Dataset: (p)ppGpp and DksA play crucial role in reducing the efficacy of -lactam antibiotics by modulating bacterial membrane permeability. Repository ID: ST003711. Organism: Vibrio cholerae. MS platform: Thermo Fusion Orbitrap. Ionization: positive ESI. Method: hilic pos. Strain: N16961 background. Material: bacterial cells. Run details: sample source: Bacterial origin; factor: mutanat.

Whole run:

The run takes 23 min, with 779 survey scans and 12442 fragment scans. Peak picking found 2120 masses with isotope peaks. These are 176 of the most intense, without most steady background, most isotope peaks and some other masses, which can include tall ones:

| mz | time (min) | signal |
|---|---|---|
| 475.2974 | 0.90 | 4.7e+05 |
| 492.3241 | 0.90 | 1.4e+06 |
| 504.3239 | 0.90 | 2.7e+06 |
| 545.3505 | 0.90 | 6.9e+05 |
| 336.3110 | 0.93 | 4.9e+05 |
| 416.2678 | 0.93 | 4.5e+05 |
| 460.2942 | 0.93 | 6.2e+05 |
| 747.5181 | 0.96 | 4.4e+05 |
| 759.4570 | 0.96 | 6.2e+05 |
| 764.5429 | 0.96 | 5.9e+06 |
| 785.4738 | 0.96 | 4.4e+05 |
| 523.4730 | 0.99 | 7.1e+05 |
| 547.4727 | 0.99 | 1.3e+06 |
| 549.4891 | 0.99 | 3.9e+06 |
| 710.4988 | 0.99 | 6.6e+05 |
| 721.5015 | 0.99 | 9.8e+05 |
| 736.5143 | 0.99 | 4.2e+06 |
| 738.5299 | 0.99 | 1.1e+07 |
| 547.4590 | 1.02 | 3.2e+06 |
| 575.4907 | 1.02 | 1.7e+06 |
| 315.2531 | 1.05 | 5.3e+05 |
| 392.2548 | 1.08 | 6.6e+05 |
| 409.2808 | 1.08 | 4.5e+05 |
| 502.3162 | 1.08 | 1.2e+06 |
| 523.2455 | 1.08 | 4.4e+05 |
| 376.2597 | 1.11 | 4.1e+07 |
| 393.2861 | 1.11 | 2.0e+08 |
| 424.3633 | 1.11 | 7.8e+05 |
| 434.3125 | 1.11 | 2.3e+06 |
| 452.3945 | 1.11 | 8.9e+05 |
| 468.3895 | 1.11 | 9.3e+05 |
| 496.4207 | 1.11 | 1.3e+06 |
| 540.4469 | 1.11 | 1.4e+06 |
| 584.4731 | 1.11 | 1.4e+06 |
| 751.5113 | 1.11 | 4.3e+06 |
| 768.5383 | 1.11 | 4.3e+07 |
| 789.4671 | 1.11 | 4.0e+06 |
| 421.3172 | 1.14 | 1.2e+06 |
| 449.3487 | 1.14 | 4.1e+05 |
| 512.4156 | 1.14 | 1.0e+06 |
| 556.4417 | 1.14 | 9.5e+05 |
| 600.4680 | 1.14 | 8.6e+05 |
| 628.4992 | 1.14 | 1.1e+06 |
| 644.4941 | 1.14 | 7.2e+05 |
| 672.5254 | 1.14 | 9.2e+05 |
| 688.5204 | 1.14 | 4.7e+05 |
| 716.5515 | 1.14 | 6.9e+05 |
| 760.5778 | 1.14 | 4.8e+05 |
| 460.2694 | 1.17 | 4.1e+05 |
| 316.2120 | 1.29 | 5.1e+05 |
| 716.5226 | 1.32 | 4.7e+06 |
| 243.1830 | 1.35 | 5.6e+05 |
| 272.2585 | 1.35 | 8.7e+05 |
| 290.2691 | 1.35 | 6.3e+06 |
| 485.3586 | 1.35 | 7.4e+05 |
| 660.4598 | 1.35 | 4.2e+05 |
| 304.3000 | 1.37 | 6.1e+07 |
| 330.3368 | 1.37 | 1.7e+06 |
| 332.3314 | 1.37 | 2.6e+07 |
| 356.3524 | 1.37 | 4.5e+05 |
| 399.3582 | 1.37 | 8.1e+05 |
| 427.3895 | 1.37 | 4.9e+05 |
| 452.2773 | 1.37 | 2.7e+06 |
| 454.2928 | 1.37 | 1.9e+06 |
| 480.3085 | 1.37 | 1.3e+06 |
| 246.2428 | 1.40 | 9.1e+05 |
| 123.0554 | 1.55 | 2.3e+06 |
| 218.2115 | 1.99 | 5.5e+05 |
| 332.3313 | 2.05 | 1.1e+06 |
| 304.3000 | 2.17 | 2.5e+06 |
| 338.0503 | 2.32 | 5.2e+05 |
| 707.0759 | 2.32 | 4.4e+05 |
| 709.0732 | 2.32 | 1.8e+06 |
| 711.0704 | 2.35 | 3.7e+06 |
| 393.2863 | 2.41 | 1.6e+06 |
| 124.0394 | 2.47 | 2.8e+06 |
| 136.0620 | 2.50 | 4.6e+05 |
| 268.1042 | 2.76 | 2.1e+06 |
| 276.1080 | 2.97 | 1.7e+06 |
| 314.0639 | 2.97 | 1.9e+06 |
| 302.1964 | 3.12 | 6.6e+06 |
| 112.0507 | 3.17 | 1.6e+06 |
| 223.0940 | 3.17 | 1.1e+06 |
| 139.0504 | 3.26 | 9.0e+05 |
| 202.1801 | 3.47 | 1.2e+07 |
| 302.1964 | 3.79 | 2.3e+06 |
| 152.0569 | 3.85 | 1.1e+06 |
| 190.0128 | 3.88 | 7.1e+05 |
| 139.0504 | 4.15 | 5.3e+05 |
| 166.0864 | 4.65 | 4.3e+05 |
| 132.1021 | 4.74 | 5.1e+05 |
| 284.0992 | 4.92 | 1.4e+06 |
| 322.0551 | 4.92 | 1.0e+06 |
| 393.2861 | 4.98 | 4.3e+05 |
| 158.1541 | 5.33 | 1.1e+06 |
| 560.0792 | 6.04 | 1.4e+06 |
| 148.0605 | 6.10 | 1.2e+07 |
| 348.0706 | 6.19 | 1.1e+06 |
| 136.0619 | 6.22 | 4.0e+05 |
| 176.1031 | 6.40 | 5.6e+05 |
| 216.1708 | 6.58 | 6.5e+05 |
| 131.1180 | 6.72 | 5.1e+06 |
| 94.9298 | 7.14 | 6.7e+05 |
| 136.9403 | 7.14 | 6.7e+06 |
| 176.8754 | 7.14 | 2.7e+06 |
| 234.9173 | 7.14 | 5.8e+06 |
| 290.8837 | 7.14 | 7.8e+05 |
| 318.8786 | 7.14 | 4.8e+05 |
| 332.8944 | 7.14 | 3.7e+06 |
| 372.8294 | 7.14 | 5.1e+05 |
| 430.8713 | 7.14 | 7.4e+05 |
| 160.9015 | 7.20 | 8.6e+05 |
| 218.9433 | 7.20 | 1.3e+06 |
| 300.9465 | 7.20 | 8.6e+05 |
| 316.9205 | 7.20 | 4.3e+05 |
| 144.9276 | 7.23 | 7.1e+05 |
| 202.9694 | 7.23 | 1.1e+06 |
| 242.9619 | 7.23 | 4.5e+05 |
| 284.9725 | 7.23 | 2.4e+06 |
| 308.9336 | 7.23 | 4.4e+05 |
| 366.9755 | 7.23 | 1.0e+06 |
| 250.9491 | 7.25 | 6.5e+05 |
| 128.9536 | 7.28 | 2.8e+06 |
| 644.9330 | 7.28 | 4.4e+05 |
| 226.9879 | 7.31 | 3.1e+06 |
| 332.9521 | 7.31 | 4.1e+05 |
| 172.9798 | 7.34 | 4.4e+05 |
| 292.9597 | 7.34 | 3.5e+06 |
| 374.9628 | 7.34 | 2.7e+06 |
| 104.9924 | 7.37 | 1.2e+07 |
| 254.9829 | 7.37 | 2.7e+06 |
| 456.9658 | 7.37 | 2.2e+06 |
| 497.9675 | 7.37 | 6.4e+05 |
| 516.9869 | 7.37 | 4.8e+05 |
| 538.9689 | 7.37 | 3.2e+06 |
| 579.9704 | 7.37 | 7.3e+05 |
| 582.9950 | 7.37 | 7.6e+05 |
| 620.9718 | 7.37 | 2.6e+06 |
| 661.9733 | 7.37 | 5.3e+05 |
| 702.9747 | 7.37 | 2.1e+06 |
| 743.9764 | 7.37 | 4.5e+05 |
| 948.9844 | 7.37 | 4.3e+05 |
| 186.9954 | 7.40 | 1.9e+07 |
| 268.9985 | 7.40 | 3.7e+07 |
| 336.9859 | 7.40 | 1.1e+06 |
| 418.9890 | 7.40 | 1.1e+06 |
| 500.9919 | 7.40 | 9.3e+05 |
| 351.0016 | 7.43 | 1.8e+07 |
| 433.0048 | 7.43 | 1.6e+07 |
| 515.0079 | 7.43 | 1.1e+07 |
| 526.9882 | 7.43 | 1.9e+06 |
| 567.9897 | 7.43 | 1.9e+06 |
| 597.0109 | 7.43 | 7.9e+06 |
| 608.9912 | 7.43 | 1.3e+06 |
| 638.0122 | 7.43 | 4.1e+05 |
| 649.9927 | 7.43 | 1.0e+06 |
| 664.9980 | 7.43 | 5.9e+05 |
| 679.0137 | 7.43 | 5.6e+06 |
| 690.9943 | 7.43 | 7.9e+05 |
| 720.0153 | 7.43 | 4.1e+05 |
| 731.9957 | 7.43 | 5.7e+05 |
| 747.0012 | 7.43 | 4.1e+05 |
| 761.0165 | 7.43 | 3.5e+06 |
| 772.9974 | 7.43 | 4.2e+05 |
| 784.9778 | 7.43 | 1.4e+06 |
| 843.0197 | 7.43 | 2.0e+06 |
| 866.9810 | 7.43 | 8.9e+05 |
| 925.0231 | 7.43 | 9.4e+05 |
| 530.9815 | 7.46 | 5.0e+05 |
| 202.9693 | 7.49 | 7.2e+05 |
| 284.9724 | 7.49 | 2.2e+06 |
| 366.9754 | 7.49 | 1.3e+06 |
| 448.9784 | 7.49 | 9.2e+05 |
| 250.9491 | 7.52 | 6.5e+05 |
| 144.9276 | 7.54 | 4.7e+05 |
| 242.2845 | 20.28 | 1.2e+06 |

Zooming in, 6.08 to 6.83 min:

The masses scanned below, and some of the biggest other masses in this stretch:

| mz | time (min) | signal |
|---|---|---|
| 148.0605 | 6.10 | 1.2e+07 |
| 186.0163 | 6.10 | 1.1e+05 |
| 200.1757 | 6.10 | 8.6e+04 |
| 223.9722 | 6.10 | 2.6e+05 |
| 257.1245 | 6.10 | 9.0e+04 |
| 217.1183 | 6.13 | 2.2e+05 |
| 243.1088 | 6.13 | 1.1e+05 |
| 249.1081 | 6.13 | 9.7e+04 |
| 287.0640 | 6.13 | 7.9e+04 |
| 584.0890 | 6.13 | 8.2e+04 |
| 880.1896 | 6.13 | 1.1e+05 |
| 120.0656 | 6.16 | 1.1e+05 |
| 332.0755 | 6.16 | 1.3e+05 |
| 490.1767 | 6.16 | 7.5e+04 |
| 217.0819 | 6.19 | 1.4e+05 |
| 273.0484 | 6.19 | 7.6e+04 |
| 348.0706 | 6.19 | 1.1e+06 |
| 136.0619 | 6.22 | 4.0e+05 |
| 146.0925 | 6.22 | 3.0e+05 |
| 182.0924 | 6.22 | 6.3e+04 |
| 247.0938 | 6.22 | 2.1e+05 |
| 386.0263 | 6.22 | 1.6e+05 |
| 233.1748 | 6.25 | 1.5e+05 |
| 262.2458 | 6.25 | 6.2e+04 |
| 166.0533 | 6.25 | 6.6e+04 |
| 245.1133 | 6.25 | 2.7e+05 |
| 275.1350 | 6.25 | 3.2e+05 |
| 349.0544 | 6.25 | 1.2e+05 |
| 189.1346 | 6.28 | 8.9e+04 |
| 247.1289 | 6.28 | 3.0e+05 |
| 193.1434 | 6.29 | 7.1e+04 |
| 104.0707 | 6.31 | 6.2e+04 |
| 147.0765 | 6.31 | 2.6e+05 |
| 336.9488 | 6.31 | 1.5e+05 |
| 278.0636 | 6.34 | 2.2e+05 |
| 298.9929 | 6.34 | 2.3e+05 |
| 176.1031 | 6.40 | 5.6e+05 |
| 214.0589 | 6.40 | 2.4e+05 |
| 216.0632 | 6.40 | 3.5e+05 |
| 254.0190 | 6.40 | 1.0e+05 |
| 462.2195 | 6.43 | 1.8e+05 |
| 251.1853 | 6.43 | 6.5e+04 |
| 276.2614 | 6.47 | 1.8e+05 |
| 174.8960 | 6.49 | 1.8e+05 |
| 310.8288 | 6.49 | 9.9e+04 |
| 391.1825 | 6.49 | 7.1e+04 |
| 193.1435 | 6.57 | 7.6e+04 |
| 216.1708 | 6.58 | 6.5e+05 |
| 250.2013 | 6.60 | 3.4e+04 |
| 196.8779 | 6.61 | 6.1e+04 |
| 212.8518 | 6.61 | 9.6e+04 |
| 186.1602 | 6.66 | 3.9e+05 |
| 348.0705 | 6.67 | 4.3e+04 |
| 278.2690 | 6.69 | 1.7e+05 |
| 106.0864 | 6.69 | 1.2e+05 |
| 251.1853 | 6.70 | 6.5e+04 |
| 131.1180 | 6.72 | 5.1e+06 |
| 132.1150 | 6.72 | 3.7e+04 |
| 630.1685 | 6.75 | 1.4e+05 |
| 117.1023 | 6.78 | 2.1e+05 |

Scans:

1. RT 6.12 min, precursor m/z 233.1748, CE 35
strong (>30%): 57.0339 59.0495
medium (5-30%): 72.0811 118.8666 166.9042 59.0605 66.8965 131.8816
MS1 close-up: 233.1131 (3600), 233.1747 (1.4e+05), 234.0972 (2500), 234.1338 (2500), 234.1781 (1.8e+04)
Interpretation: The ion is C12H25O4+. A better scan would help confirm this.
Assigned peaks:
  59.0495 = C3H7O+
  57.0339 = C3H5O+

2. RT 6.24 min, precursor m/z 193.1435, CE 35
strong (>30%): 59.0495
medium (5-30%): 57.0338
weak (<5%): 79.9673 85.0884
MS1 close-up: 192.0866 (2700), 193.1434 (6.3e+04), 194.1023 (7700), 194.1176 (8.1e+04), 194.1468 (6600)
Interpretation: Likely formula C9H20O4 ([M+H]+, ion C9H21O4+).
Assigned peaks:
  59.0495 = C3H7O+
  57.0338 = C3H5O+

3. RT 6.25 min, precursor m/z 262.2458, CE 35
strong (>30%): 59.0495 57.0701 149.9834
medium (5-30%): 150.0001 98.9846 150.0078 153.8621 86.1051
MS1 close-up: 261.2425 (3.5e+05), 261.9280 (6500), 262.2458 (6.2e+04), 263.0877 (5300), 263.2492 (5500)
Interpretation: The ion is C15H33O3+. What was isolated is the M+1 isotope of that ion.

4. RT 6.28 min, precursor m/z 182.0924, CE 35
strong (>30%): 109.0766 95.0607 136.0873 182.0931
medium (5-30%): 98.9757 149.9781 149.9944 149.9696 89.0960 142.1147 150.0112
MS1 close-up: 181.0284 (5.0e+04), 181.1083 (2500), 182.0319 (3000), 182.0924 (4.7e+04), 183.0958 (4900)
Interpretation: Likely formula C8H11N3O2 ([M+H]+, ion C8H12N3O2+). Likely class: Carboxylic acids and derivatives. A better scan would help confirm this.
Assigned peaks:
  182.0931 = C8H12N3O2+ (precursor)
  136.0873 = C7H10N3+ loss of CH2O2
  109.0766 = C6H9N2+ loss of C2H3NO2
  95.0607 = C5H7N2+ loss of C3H5NO2
Ranked candidates for C8H11N3O2 [M+H]+:
  0.32 CC1NC(C(=O)O)Cc2[nH]cnc21
  0.09 CC1(C(=O)O)Cc2nc[nH]c2CN1
  0.03 CC1(C(=O)O)NCCc2[nH]cnc21
  0.03 Cn1cnc2c1CC(C(=O)O)NC2
  0.53 not listed

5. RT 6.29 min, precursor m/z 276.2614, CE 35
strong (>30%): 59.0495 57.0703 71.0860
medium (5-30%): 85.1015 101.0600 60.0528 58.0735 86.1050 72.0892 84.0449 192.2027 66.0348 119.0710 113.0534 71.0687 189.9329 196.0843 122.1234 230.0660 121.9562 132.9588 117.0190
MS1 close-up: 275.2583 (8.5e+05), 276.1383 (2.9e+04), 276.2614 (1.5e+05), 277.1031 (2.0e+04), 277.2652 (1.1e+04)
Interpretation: Likely formula C16H34O3 ([M+H]+, ion C16H35O3+). What was isolated is the M+1 isotope of that ion.

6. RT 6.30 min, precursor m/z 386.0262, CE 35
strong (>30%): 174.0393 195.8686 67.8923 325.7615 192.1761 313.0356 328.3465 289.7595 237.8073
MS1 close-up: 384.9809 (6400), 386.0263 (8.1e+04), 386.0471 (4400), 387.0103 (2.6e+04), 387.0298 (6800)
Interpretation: The ion is C10H14KN5O7P+. Another ion of the same compound would help confirm this. Some main peaks are unassigned, so the spectrum may be mixed.

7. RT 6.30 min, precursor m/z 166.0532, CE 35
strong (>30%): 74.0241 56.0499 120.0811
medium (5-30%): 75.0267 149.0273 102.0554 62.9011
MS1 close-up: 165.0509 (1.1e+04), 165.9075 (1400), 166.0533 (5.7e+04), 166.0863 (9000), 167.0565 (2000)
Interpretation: [M+H]+ of C5H11NO3S, probably Methionine sulfoxide, C[S+]([O-])CCC(N)C(=O)O.
Assigned peaks:
  149.0273 = C5H9O3S+ loss of NH3
  102.0554 = C4H8NO2+ from *CCC(N)C(=O)O
  74.0241 = C2H4NO2+ loss of C3H8OS
  56.0499 = C3H6N+
Ranked candidates for C5H11NO3S [M+H]+:
  0.87 Methionine sulfoxide, C[S+]([O-])CCC(N)C(=O)O
  0.13 not listed

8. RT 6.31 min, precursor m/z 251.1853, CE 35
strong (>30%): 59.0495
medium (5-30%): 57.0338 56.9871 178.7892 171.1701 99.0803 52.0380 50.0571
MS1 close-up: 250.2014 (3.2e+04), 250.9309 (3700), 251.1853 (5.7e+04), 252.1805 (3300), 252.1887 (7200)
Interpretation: [M+H]+ of C12H26O5; a weak lead is Tetrapropylene glycol, CC(O)COC(C)COC(C)COC(C)CO or something close to it.
Assigned peaks:
  99.0803 = C6H11O+
  59.0495 = C3H7O+
  57.0338 = C3H5O+
Ranked candidates for C12H26O5 [M+H]+:
  0.28 Tetrapropylene glycol, CC(O)COC(C)COC(C)COC(C)CO
  0.05 CC(O)COCC(C)OC(C)COCC(C)O
  0.04 1-[2-[2-(2-hydroxypropoxy)propoxy]propoxy]propan-2-ol, CC(O)COCC(C)OCC(C)OCC(C)O
  0.04 CC(O)COC(C)COCC(C)OCC(C)O
  0.59 not listed

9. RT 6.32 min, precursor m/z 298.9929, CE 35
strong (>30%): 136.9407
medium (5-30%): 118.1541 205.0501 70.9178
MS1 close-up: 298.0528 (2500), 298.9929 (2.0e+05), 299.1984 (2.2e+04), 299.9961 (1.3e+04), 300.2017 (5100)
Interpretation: The ion is C6H13KO9P+. Another ion of the same compound would help confirm this. Some main peaks are unassigned, so the spectrum may be mixed.

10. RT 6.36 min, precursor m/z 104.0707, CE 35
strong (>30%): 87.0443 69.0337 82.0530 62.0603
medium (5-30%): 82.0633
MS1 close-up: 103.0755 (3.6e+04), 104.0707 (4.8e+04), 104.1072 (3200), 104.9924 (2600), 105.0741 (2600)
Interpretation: Likely formula C4H9NO2 ([M+H]+, ion C4H10NO2+).
Assigned peaks:
  87.0443 = C4H7O2+ loss of NH3
  69.0337 = C4H5O+ loss of H2O + NH3
  62.0603 = C2H8NO+ loss of C2H2O
Ranked candidates for C4H9NO2 [M+H]+:
  0.48 gamma-Aminobutyric acid, NCCCC(=O)O
  0.52 not listed

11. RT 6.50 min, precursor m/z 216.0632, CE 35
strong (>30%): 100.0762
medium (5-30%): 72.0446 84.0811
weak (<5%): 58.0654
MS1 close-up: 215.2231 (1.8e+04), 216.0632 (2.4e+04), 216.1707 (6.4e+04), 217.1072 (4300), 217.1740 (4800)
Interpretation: Likely formula C5H14NO6P ([M+H]+, ion C5H15NO6P+). The spectrum may be mixed.
Assigned peaks:
  100.0762 = C5H10NO+
  84.0811 = C5H10N+
  72.0446 = C3H6NO+
Ranked candidates for C5H14NO6P [M+H]+:
  0.39 CC(NCCOP(=O)(O)O)C(O)O
  0.19 glycerol-3-phosphoethanolamine, NCCOP(=O)(O)OCC(O)CO
  0.03 glycerylphosphorylethanolamine, O=P(O)(O)N(CCO)CC(O)CO
  0.39 not listed

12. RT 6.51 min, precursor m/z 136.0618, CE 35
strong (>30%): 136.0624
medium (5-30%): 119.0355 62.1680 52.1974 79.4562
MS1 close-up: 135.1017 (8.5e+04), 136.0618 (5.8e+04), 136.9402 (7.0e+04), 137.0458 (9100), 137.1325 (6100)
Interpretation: The ion is C5H6N5+. A better scan would help confirm this.
Assigned peaks:
  136.0624 = C5H6N5+ (precursor)
  119.0355 = C5H3N4+ loss of NH3

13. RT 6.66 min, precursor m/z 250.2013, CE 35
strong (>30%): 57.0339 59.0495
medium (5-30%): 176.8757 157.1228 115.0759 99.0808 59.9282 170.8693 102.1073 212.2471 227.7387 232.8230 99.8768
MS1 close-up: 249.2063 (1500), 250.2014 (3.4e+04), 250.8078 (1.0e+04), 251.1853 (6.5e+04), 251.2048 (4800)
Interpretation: Tentative composition C12H28NO4+.
Assigned peaks:
  157.1228 = C9H17O2+
  115.0759 = C6H11O2+
  99.0808 = C6H11O+
  59.0495 = C3H7O+
  57.0339 = C3H5O+
Ranked candidates for C12H24O4 [M+NH4]+:
  0.31 C=CCOCC(C)OCC(C)OCC(C)O
  0.05 2-[2-(2-prop-2-enoxypropoxy)propoxy]propan-1-ol, C=CCOC(C)COC(C)COC(C)CO
  0.64 not listed

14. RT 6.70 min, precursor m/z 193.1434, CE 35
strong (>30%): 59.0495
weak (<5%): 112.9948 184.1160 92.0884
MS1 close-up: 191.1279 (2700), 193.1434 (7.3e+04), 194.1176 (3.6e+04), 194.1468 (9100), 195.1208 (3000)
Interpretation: Likely formula C9H20O4 ([M+H]+, ion C9H21O4+).
Assigned peaks:
  59.0495 = C3H7O+

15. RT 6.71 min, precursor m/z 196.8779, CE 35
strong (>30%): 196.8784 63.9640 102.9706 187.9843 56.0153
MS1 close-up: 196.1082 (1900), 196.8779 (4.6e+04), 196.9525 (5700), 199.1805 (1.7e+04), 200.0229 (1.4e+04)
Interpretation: Reads as inorganic or metal-containing ion.

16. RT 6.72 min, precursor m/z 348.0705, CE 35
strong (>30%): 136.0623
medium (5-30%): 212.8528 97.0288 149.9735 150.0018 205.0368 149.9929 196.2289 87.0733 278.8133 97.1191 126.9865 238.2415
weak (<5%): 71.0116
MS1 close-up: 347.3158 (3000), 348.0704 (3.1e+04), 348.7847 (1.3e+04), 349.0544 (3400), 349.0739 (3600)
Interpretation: [M+H]+ of C10H14N5O7P; a weak lead is adenosine 5'-monophosphate, Nc1ncnc2c1ncn2C1OC(COP(=O)(O)O)C(O)C1O or something close to it.
Assigned peaks:
  205.0368 = C8H5N4O3+
  136.0623 = C5H6N5+
  97.0288 = C5H5O2+
Ranked candidates for C10H14N5O7P [M+H]+:
  0.43 adenosine 5'-monophosphate, Nc1ncnc2c1ncn2C1OC(COP(=O)(O)O)C(O)C1O
  0.07 2'-Adenylic acid, Nc1ncnc2c1ncn2C1OC(CO)C(O)C1OP(=O)(O)O
  0.03 N=c1ncn(C2OC(COP(=O)(O)O)C(O)C2O)c2nc[nH]c12
  0.03 3'-AMP, Nc1ncnc2c1ncn2C1OC(CO)C(OP(=O)(O)O)C1O
  0.44 not listed

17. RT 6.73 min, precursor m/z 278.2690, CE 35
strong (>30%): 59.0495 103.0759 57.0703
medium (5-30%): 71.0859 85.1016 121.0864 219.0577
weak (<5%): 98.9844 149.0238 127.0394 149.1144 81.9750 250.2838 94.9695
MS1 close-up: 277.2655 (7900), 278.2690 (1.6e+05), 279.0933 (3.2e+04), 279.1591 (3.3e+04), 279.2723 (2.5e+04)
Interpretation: [M+NH4]+ of C15H32O3; a weak lead is 1-[2-(2-methoxyethoxy)ethoxy]decane, CCCCCCCCCCOCCOCCOC or something close to it.
Assigned peaks:
  121.0864 = C5H13O3+
  103.0759 = C5H11O2+
  85.1016 = C6H13+
  71.0859 = C5H11+
  59.0495 = C3H7O+
  57.0703 = C4H9+

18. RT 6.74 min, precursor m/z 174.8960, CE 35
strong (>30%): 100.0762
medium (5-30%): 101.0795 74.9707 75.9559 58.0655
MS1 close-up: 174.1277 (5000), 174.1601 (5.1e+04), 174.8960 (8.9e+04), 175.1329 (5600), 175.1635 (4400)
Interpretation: No confident match or formula.

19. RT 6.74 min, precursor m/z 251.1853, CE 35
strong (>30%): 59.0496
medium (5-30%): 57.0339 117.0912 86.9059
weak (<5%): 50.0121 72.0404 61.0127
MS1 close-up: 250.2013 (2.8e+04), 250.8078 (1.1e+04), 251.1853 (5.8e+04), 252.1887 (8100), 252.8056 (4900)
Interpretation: [M+H]+ of C12H26O5; a weak lead is Tetrapropylene glycol, CC(O)COC(C)COC(C)COC(C)CO or something close to it. Likely class: Organooxygen compounds.
Assigned peaks:
  117.0912 = C6H13O2+
  59.0496 = C3H7O+
  57.0339 = C3H5O+
Ranked candidates for C12H26O5 [M+H]+:
  0.38 Tetrapropylene glycol, CC(O)COC(C)COC(C)COC(C)CO
  0.07 CC(O)COCC(C)OC(C)COCC(C)O
  0.06 1-[2-[2-(2-hydroxypropoxy)propoxy]propoxy]propan-2-ol, CC(O)COCC(C)OCC(C)OCC(C)O
  0.04 3-[3-[3-(3-hydroxypropoxy)propoxy]propoxy]propan-1-ol, OCCCOCCCOCCCOCCCO
  0.45 not listed

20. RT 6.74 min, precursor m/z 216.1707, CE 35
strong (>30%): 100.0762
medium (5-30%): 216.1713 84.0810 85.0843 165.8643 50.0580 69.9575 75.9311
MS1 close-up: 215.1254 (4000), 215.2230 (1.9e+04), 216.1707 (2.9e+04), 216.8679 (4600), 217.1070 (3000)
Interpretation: The ion is C10H22N3O2+. A better scan would help confirm this.
Assigned peaks:
  216.1713 = C10H22N3O2+ (precursor)
  100.0762 = C5H10NO+
  84.0810 = C5H10N+

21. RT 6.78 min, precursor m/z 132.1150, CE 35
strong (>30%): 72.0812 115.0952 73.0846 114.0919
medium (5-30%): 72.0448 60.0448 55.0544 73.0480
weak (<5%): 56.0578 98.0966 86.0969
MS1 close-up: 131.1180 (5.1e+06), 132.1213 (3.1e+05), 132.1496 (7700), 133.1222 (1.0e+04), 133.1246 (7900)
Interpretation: Unassigned. The spectrum may be mixed.

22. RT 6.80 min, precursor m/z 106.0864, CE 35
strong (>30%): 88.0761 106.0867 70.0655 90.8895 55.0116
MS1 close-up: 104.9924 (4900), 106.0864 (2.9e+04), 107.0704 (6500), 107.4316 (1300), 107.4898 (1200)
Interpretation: Likely formula C4H11NO2 ([M+H]+, ion C4H12NO2+).
Assigned peaks:
  106.0867 = C4H12NO2+ (precursor)
  88.0761 = C4H10NO+ loss of H2O
  70.0655 = C4H8N+ loss of 2 H2O
Ranked candidates for C4H11NO2 [M+H]+:
  0.49 Diethanolamine, OCCNCCO
  0.51 not listed

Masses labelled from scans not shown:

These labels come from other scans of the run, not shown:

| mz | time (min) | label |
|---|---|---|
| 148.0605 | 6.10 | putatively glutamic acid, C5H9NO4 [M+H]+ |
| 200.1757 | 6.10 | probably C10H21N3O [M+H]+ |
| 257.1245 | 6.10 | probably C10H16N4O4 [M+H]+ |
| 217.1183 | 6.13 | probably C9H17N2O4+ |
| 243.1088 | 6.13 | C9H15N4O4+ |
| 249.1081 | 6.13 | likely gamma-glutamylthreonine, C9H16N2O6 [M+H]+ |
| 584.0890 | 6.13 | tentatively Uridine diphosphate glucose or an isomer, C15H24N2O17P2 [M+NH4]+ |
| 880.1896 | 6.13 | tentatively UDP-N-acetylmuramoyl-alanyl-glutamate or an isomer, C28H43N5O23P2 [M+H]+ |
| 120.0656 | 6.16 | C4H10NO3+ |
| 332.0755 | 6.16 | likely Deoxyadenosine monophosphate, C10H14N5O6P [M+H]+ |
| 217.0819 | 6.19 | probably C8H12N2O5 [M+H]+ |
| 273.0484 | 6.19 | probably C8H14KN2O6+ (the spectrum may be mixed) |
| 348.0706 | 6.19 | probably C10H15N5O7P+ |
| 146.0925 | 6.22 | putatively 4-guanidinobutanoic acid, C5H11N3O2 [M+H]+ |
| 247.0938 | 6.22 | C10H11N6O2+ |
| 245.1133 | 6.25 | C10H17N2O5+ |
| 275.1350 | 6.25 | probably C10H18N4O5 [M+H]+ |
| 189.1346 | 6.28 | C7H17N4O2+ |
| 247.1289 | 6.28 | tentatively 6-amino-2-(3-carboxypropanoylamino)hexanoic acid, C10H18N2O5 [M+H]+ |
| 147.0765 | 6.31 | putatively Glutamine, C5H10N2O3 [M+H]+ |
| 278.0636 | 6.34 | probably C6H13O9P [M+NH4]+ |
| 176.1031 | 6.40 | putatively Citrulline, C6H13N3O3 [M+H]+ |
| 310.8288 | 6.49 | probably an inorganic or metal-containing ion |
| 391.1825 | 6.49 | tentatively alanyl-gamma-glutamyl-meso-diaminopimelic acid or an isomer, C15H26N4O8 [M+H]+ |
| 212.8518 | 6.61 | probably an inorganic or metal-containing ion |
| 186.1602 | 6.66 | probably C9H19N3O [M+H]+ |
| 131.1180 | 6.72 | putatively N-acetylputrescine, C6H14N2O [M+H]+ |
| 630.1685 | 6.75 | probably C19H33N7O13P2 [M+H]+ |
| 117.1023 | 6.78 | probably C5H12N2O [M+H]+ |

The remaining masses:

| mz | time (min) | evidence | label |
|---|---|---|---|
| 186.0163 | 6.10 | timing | probably [M+K]+ of the molecule that gives 148.0605 (putatively glutamic acid) |
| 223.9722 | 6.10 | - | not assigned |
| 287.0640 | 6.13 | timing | probably [M+K]+ of the molecule that gives 249.1081 (likely gamma-glutamylthreonine) |
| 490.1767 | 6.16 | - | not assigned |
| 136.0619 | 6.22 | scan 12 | probably C5H6N5+ |
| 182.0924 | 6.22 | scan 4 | probably C8H11N3O2 [M+H]+ |
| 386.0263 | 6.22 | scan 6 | probably C10H14KN5O7P+ (the spectrum may be mixed) |
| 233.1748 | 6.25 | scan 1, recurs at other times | probably C12H25O4+ (perhaps background, or a peak's tail) |
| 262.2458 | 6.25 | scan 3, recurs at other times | perhaps an isotope peak of C15H33O3+ (perhaps background, or a peak's tail) |
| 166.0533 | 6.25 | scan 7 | likely Methionine sulfoxide, C5H11NO3S [M+H]+ |
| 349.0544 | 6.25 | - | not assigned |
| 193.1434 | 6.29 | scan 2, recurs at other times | probably C9H20O4 [M+H]+ (perhaps background, or a peak's tail) |
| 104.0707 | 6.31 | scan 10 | probably C4H9NO2 [M+H]+ |
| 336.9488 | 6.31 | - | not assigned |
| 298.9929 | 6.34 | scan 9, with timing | probably [M+K]+ of the molecule that gives 278.0636 (C6H13O9P) |
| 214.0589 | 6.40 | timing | probably [M+K]+ of the molecule that gives 176.1031 (putatively Citrulline) |
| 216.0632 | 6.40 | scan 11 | probably C5H14NO6P [M+H]+ (the spectrum may be mixed) |
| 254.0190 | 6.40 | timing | probably [M+K]+ of the molecule that gives 216.0632 (C5H14NO6P) |
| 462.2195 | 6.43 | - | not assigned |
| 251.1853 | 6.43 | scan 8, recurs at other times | tentatively Tetrapropylene glycol or an isomer, C12H26O5 [M+H]+, usually a lab contaminant (perhaps background, or a peak's tail) |
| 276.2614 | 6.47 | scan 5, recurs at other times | perhaps an isotope peak of C16H35O3+ (perhaps background, or a peak's tail) |
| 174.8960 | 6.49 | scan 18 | not assigned |
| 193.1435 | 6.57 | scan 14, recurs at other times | probably C9H20O4 [M+H]+ (perhaps background, or a peak's tail) |
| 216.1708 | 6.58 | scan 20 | probably C10H22N3O2+ |
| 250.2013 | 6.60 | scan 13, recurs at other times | tentatively C12H28NO4+ (perhaps background, or a peak's tail) |
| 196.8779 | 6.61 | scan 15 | probably an inorganic or metal-containing ion |
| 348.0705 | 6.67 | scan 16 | tentatively adenosine 5'-monophosphate or an isomer, C10H14N5O7P [M+H]+ |
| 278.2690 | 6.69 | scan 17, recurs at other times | tentatively 1-[2-(2-methoxyethoxy)ethoxy]decane or an isomer, C15H32O3 [M+NH4]+, usually a lab contaminant (perhaps background, or a peak's tail) |
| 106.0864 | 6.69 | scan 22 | probably C4H11NO2 [M+H]+ |
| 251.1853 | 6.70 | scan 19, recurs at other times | tentatively Tetrapropylene glycol or an isomer, C12H26O5 [M+H]+, usually a lab contaminant (perhaps background, or a peak's tail) |
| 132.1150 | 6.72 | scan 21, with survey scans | probably an isotope peak of 131.1180 |

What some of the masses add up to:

- At 6.10 min, 2 masses probably come from one molecule, putatively glutamic acid (C5H9NO4): 148.0605 [M+H]+ and 186.0163 [M+K]+.
- At 6.13 min, 2 masses probably come from one molecule, likely gamma-glutamylthreonine (C9H16N2O6): 249.1081 [M+H]+ and 287.0640 [M+K]+.
- At 6.34 min, 2 masses probably come from one molecule, C6H13O9P: 278.0636 [M+NH4]+ and 298.9929 [M+K]+.
- At 6.40 min, 2 masses probably come from one molecule, putatively Citrulline (C6H13N3O3): 176.1031 [M+H]+ and 214.0589 [M+K]+.
- At 6.40 min, 2 masses probably come from one molecule, C5H14NO6P: 216.0632 [M+H]+ and 254.0190 [M+K]+.